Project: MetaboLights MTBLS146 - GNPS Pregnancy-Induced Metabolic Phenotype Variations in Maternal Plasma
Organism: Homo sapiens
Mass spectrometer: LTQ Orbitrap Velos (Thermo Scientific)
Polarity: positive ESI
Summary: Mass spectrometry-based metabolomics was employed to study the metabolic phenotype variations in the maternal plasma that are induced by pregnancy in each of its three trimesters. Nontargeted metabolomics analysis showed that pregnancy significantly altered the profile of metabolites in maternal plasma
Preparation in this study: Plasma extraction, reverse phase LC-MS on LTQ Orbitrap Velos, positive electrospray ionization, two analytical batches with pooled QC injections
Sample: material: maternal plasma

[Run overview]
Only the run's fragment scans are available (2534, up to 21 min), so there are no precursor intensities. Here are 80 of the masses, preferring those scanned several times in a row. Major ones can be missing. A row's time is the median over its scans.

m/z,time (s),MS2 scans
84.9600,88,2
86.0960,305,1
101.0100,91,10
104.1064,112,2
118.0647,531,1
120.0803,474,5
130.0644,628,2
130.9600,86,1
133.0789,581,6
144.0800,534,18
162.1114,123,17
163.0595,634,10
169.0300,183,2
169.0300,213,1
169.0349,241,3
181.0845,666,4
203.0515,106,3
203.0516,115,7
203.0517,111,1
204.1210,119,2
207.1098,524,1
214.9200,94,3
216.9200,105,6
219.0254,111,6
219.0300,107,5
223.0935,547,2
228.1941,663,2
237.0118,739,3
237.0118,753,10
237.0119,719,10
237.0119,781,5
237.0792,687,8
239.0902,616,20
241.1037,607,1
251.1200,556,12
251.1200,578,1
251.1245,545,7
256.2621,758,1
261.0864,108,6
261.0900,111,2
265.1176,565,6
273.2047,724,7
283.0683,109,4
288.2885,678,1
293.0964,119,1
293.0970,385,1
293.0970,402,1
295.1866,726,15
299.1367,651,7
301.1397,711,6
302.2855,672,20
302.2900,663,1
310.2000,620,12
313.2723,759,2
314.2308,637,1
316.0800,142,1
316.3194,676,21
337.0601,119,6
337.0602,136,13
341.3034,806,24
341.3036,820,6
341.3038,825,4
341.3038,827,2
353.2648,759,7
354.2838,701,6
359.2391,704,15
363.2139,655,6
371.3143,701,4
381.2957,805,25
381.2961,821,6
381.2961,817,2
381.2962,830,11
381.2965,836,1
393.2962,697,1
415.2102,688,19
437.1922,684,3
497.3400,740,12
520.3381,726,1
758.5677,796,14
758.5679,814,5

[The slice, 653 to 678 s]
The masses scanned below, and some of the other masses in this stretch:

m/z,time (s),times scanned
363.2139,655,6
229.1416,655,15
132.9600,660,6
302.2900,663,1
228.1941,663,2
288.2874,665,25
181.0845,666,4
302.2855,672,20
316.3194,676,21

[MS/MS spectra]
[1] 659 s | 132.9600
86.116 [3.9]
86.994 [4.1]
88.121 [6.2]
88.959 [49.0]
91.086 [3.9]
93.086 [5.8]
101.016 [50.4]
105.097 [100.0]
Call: Likely inorganic or metal-containing ion. A better scan would help confirm this.

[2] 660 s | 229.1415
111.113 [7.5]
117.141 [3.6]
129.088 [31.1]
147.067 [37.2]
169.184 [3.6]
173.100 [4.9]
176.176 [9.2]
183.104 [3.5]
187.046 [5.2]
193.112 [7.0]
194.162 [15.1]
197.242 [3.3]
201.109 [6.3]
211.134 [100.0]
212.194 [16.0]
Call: Ion formula probably C12H21O4+. A better scan would help confirm this.
Assigned peaks: 211.134 C12H19O3+ (loss of H2O)

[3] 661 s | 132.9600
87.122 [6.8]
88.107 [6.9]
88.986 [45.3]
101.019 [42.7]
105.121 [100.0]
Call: Likely inorganic or metal-containing ion. A better scan would help confirm this.

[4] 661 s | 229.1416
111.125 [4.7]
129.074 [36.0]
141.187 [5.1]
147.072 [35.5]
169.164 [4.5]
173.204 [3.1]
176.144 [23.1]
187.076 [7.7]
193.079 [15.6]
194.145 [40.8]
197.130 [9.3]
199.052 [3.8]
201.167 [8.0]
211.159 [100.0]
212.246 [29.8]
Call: Ion formula probably C12H21O4+. A better scan would help confirm this. Much of the strong signal is not assigned to this ion.

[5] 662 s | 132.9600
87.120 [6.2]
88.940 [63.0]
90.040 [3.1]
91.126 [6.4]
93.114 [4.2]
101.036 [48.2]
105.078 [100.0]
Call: Likely inorganic or metal-containing ion. A better scan would help confirm this.

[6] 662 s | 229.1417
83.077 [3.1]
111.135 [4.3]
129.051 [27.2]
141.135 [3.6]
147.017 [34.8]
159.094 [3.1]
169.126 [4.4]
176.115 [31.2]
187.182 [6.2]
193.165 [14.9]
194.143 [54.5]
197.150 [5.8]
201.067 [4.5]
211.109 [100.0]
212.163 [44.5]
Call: Ion formula probably C12H21O4+. A better scan would help confirm this. Much of the strong signal is not assigned to this ion.

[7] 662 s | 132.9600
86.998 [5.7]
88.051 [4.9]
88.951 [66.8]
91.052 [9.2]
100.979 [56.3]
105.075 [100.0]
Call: Likely inorganic or metal-containing ion. A better scan would help confirm this.

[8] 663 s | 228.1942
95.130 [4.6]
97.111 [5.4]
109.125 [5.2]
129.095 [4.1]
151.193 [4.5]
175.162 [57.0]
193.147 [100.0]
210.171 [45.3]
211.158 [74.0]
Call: Ion formula probably C13H26NO2+. A better scan would help confirm this.

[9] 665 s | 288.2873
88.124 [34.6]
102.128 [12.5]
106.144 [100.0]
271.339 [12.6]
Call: Ion formula probably C17H38NO2+. A better scan would help confirm this. Much of the strong signal is not assigned to this ion.

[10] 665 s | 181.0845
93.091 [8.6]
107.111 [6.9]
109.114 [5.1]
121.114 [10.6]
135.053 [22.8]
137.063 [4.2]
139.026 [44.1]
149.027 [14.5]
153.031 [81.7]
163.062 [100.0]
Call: Ion formula probably C10H13O3+. A better scan would help confirm this. Much of the strong signal is not assigned to this ion.

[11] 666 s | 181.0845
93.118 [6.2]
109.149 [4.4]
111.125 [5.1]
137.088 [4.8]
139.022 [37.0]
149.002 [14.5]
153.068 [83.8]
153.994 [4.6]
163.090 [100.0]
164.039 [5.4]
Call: Ion formula probably C10H13O3+. A better scan would help confirm this. Much of the strong signal is not assigned to this ion.

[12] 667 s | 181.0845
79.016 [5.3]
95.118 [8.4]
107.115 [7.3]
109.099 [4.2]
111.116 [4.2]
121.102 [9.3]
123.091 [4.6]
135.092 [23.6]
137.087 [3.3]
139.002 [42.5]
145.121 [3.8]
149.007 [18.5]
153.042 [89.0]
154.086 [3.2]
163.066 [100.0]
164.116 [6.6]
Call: Ion formula probably C10H13O3+. A better scan would help confirm this. Much of the strong signal is not assigned to this ion.

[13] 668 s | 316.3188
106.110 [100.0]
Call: Ion formula probably C19H42NO2+. A better scan would help confirm this. Much of the strong signal is not assigned to this ion.

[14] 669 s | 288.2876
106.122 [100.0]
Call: Ion formula probably C17H38NO2+. Much of the strong signal is not assigned to this ion.

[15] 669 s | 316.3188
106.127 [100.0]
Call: Ion formula probably C19H42NO2+. A better scan would help confirm this. Much of the strong signal is not assigned to this ion.

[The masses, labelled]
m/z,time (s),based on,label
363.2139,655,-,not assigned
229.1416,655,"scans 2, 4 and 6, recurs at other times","tentatively C12H21O4+ (perhaps background, or a peak's tail)"
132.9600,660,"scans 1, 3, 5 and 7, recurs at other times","probably an inorganic or metal-containing ion (perhaps background, or a peak's tail)"
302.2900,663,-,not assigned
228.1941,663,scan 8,tentatively C13H26NO2+
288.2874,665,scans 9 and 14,tentatively C17H38NO2+ (the spectrum may be mixed)
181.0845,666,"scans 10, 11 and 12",tentatively C10H13O3+ (the spectrum may be mixed)
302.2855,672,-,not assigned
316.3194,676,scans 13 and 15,tentatively C19H42NO2+ (the spectrum may be mixed)